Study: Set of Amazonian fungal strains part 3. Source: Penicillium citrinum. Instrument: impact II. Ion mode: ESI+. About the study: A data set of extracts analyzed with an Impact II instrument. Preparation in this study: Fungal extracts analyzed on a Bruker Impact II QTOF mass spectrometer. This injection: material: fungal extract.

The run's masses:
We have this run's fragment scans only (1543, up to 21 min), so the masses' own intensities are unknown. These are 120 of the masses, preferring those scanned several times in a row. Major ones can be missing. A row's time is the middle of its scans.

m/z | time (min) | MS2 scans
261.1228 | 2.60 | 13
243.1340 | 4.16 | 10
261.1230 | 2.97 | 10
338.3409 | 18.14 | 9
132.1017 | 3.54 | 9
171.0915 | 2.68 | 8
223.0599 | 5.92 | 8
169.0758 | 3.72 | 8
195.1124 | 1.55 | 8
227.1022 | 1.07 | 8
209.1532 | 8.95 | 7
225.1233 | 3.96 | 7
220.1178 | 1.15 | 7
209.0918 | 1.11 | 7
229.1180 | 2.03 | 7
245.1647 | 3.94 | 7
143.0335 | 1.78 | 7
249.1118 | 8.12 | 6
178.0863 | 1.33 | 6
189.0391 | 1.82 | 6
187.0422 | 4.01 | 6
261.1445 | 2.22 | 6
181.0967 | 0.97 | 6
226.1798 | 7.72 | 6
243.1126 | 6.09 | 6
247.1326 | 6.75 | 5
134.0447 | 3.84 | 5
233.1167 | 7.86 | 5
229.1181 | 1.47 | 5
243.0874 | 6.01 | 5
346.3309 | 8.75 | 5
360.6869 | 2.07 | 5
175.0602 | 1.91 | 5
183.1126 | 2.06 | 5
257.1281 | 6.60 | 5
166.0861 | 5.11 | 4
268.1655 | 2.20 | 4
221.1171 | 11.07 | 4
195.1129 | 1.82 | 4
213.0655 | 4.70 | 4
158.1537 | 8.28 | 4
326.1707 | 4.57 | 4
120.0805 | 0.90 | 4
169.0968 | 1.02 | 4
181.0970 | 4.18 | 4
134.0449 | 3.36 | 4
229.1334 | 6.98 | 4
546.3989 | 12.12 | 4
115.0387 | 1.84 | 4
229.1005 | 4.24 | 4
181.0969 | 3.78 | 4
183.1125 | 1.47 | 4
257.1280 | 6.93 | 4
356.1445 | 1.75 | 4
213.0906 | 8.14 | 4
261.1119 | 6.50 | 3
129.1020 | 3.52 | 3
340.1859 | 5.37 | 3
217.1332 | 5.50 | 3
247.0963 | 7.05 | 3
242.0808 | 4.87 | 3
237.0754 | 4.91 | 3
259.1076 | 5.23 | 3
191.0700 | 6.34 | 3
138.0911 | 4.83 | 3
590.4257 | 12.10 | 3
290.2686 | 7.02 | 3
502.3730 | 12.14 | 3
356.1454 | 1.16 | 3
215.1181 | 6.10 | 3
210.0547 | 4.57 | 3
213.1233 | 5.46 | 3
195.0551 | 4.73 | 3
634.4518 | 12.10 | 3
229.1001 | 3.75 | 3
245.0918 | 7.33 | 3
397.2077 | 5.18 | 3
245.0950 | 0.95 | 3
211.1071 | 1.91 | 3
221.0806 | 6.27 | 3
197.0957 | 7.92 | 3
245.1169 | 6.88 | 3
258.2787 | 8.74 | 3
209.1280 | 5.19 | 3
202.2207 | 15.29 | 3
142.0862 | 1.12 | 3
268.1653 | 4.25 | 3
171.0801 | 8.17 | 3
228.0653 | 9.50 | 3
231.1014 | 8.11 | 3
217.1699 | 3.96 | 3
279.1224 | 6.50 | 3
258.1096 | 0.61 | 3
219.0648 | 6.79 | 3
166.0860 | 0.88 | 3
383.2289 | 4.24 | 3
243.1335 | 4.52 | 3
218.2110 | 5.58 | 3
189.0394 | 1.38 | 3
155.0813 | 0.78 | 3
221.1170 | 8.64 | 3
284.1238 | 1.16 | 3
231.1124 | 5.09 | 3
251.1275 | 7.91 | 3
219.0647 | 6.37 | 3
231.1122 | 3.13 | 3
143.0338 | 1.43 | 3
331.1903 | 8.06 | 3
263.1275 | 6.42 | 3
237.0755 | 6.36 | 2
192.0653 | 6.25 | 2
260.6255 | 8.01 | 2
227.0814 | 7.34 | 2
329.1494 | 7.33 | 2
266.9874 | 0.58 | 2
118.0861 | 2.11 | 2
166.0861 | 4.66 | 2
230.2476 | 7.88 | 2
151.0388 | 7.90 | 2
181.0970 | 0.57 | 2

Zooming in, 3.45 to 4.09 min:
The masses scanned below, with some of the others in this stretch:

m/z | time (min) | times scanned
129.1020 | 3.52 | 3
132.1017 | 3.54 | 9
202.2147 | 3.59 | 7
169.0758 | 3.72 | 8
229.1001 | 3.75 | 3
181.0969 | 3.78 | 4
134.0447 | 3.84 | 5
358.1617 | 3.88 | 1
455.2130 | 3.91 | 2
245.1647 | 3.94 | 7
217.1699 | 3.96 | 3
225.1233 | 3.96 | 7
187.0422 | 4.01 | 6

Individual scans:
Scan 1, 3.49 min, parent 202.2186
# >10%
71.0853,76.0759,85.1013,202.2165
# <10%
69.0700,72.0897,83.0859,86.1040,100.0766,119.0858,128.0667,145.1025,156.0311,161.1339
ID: Fragment formulas: 85.1013 C6H13+, 76.0759 C3H10NO+, 71.0853 C5H11+. Likely formula C12H27NO ([M+H]+, ion C12H28NO+).

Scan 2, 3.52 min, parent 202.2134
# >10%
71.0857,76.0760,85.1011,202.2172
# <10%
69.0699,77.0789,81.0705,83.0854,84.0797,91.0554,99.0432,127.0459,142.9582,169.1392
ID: Peaks explained: 85.1011 C6H13+, 76.0760 C3H10NO+, 71.0857 C5H11+. Likely formula C12H27NO ([M+H]+, ion C12H28NO+).

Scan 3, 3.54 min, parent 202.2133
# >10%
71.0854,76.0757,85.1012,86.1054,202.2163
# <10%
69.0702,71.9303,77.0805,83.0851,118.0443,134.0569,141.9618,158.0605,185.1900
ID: Likely formula C12H27NO ([M+H]+, ion C12H28NO+).

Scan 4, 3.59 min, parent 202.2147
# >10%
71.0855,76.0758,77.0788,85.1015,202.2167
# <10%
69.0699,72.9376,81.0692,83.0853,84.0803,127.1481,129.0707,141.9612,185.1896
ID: Assigned ions: 85.1015 C6H13+, 76.0758 C3H10NO+. Likely formula C12H27NO ([M+H]+, ion C12H28NO+).

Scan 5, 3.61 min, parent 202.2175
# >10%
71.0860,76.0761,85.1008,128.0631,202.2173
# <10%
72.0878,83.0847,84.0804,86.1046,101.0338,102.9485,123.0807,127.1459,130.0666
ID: Likely formula C12H27NO ([M+H]+, ion C12H28NO+).

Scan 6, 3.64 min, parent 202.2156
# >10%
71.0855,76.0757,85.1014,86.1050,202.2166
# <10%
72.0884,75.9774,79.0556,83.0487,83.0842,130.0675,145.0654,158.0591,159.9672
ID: Likely formula C12H27NO ([M+H]+, ion C12H28NO+). This scan alone may not settle the call.

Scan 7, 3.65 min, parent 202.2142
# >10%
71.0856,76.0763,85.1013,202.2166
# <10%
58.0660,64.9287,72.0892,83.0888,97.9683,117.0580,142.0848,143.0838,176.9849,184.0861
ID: Assigned product ions: 76.0763 C3H10NO+, 71.0856 C5H11+. Likely formula C12H27NO ([M+H]+, ion C12H28NO+).

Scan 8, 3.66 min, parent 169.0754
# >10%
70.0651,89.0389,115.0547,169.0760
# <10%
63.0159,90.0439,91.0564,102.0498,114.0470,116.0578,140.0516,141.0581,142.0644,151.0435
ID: [M+H]+ of C11H8N2; best candidate, uncertain: Norharman, c1ccc2c(c1)[nH]c1cnccc12.
Structure candidates for C11H8N2 [M+H]+, most likely first:
Norharman, c1ccc2c(c1)[nH]c1cnccc12, p=55%
5-Carboline, c1ccc2c(c1)[nH]c1ccncc12, p=5%
none of these, p=40%

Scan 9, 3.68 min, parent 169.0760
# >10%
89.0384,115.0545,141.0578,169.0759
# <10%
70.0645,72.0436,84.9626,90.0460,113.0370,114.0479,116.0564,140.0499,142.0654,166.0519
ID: Fragments: 115.0545 C9H7+, 89.0384 C7H5+. [M+H]+ of C11H8N2; best candidate, uncertain: Norharman, c1ccc2c(c1)[nH]c1cnccc12.
Structure candidates for C11H8N2 [M+H]+, most likely first:
Norharman, c1ccc2c(c1)[nH]c1cnccc12, p=57%
5-Carboline, c1ccc2c(c1)[nH]c1ccncc12, p=5%
none of these, p=38%

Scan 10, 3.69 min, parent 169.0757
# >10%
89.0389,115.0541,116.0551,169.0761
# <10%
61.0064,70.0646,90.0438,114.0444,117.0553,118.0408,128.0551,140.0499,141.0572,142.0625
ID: [M+H]+ of C11H8N2; best candidate, uncertain: Norharman, c1ccc2c(c1)[nH]c1cnccc12.
Structure candidates for C11H8N2 [M+H]+, most likely first:
Norharman, c1ccc2c(c1)[nH]c1cnccc12, p=57%
5-Carboline, c1ccc2c(c1)[nH]c1ccncc12, p=5%
none of these, p=38%

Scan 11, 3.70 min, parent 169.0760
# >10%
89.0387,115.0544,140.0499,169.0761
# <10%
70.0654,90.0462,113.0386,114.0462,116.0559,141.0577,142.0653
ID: Losses: CHN (hydrogen cyanide) to 142.0653. Putatively Norharman (C11H8N2, [M+H]+): c1ccc2c(c1)[nH]c1cnccc12 No standard was run, so an isomer is possible.

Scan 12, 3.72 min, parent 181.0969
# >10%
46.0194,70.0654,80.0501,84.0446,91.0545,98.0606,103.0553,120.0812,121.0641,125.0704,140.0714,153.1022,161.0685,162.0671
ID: Best ion formula, uncertain: C9H13N2O2+. May be an in-source fragment.

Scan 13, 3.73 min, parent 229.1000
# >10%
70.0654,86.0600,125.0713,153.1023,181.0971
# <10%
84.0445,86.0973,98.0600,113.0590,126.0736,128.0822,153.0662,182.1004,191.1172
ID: Fragments: 181.0971 C9H13N2O2+, 70.0654 C4H8N+. [M+H]+ of C10H16N2O2S; a weak lead is cyclo(methionylpropyl), CSCCC1NC(=O)C2CCCN2C1=O or something close to it.

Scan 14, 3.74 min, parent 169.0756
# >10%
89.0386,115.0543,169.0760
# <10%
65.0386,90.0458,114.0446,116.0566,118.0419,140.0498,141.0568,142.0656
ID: [M+H]+ of C11H8N2; best candidate, uncertain: Norharman, c1ccc2c(c1)[nH]c1cnccc12.
Structure candidates for C11H8N2 [M+H]+, most likely first:
Norharman, c1ccc2c(c1)[nH]c1cnccc12, p=59%
5-Carboline, c1ccc2c(c1)[nH]c1ccncc12, p=5%
none of these, p=36%

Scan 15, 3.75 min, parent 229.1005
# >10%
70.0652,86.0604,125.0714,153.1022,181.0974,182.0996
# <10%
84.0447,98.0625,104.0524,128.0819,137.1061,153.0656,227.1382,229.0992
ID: Assigned ions: 181.0974 C9H13N2O2+, 153.1022 C8H13N2O+, 125.0714 C6H9N2O+, 104.0524 C4H10NS+, 86.0604 C4H8NO+, 70.0652 C4H8N+. [M+H]+ of C10H16N2O2S; a weak lead is cyclo(methionylpropyl), CSCCC1NC(=O)C2CCCN2C1=O or something close to it.

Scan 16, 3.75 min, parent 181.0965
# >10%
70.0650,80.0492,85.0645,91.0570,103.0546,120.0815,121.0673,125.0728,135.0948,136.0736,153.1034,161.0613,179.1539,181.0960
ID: The ion is C9H13N2O2+. May be an in-source fragment.

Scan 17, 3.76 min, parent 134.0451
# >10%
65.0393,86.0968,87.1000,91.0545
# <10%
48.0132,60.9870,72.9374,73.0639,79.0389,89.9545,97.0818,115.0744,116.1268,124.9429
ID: Best ion formula, uncertain: C4H8NO4+. This scan alone may not settle the call. Much of the strong signal is not assigned to this ion.

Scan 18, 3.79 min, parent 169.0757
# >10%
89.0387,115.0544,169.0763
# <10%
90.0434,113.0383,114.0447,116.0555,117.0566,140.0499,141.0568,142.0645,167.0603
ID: [M+H]+ of C11H8N2; best candidate, uncertain: Norharman, c1ccc2c(c1)[nH]c1cnccc12.
Structure candidates for C11H8N2 [M+H]+, most likely first:
Norharman, c1ccc2c(c1)[nH]c1cnccc12, p=59%
5-Carboline, c1ccc2c(c1)[nH]c1ccncc12, p=5%
none of these, p=36%

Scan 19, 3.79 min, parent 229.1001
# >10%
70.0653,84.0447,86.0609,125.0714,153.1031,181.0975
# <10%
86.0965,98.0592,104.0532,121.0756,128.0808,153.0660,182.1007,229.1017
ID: [M+H]+ of C10H16N2O2S; a weak lead is cyclo(methionylpropyl), CSCCC1NC(=O)C2CCCN2C1=O or something close to it.

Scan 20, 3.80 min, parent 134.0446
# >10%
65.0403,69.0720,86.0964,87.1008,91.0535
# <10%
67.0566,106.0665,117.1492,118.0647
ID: Best ion formula, uncertain: C4H8NO4+. This scan alone may not settle the call. Much of the strong signal is not assigned to this ion.

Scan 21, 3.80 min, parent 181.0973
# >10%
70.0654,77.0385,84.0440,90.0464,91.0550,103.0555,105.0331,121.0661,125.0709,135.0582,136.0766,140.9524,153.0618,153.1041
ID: The ion is C9H13N2O2+. May be an in-source fragment.

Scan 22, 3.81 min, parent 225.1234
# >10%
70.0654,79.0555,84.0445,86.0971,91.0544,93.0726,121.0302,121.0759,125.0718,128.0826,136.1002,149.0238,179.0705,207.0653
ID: Fragments: 179.0705 C10H11O3+, 121.0759 C7H9N2+, 91.0544 C7H7+. Best ion formula, uncertain: C11H17N2O3+.

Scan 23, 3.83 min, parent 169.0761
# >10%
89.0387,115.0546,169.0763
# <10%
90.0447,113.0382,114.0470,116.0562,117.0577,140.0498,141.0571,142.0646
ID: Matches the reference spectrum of Norharman. Formula C11H8N2, ion [M+H]+, structure c1ccc2c(c1)[nH]c1cnccc12. Stereochemistry is not determined.

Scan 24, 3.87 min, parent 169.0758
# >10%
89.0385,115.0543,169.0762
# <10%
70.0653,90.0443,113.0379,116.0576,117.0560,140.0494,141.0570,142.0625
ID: Assigned ions: 140.0494 C10H6N+, 115.0543 C9H7+, 89.0385 C7H5+. The ion is C11H9N2+.

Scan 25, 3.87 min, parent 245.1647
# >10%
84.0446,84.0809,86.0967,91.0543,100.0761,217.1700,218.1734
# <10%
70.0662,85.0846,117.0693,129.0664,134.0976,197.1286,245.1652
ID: Likely formula C15H20N2O ([M+H]+, ion C15H21N2O+).

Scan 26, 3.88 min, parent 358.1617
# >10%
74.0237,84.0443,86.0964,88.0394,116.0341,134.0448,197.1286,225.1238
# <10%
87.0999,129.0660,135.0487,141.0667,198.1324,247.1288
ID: Likely formula C15H23N3O7 ([M+H]+, ion C15H24N3O7+).
Structure candidates, most likely first:
CC(C)CC(NC(=O)C1CCC(=O)N1)C(=O)NC(CC(=O)O)C(=O)O as [M+H]+ (in silico), p=16%
Glu-Leu-Asp, CC(C)CC(NC(=O)C(N)CCC(=O)O)C(=O)NC(CC(=O)O)C(=O)O as [M+H-H2O]+, p=4%
none of these, p=80%

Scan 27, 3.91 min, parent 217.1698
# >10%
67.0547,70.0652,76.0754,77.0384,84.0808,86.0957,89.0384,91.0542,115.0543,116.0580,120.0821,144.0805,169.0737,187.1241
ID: Best ion formula, uncertain: C14H21N2+.
Structure candidates for C14H20N2 [M+H]+, most likely first:
GSK-LSD1, c1ccc(C2CC2NC2CCNCC2)cc1, p=13%
none of these, p=87%

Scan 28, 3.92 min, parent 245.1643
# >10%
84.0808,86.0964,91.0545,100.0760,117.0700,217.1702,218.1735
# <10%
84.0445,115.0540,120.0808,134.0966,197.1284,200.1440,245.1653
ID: Fragments: 217.1702 C14H21N2+, 100.0760 C5H10NO+, 91.0545 C7H7+, 84.0808 C5H10N+. Likely formula C15H20N2O ([M+H]+, ion C15H21N2O+). Likely class: Carboxylic acids and derivatives.
Structure candidates for C15H20N2O [M+H]+, most likely first:
Verruculotoxin, OC1=NC(Cc2ccccc2)CN2CCCCC12, p=35%
none of these, p=65%

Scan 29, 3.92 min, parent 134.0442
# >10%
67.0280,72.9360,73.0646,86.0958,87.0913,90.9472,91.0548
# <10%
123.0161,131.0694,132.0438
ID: Best ion formula, uncertain: C4H8NO4+. This scan alone may not settle the call. Much of the strong signal is not assigned to this ion.

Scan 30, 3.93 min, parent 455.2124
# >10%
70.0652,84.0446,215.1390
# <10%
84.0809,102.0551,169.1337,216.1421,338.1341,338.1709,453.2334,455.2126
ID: Likely formula C20H30N4O8 ([M+H]+, ion C20H31N4O8+).
Structure candidates for C20H30N4O8 [M+H]+, most likely first:
CC(C)C(NC(=O)C1CCCN1C(=O)C(CCC(=O)O)NC(=O)C1CCC(=O)N1)C(=O)O (in silico), p=20%
none of these, p=80%

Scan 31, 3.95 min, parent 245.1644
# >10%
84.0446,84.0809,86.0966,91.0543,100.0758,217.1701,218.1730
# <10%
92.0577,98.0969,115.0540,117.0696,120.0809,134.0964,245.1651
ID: Fragments: 217.1701 C14H21N2+, 91.0543 C7H7+. Likely formula C15H20N2O ([M+H]+, ion C15H21N2O+).
Structure candidates for C15H20N2O [M+H]+, most likely first:
Verruculotoxin, OC1=NC(Cc2ccccc2)CN2CCCCC12, p=35%
none of these, p=65%

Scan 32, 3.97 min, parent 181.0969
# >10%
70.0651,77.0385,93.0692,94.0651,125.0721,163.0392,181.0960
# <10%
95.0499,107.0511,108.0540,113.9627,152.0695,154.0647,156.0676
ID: The ion is C9H13N2O2+.

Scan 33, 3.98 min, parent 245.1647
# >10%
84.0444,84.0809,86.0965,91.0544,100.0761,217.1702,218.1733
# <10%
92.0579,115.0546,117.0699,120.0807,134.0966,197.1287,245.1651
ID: Fragments: 217.1702 C14H21N2+, 91.0544 C7H7+, 86.0965 C5H12N+, 84.0809 C5H10N+. Likely formula C15H20N2O ([M+H]+, ion C15H21N2O+).
Structure candidates for C15H20N2O [M+H]+, most likely first:
Verruculotoxin, OC1=NC(Cc2ccccc2)CN2CCCCC12, p=35%
none of these, p=65%

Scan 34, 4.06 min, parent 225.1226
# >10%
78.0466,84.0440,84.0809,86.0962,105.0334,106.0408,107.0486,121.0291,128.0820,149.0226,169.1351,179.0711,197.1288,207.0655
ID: Best ion formula, uncertain: C11H17N2O3+. This scan alone may not settle the call.

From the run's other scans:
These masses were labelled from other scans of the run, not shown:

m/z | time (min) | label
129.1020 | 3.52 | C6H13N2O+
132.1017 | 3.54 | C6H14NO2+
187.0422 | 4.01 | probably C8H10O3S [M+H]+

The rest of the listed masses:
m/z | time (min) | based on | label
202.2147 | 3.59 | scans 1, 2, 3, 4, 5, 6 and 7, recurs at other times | probably C12H27NO [M+H]+ (perhaps background, or a peak's tail)
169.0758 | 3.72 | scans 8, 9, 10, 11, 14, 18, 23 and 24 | putatively Norharman, C11H8N2 [M+H]+
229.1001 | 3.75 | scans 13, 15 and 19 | tentatively cyclo(methionylpropyl) or an isomer, C10H16N2O2S [M+H]+
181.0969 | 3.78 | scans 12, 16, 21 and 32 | tentatively C9H13N2O2+
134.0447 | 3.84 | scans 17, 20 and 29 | tentatively C4H8NO4+ (the spectrum may be mixed)
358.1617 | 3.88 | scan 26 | probably C15H23N3O7 [M+H]+
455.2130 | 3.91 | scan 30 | probably C20H30N4O8 [M+H]+
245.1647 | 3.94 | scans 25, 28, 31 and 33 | probably C15H20N2O [M+H]+
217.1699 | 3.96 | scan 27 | tentatively C14H21N2+
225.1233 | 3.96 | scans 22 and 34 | tentatively C11H17N2O3+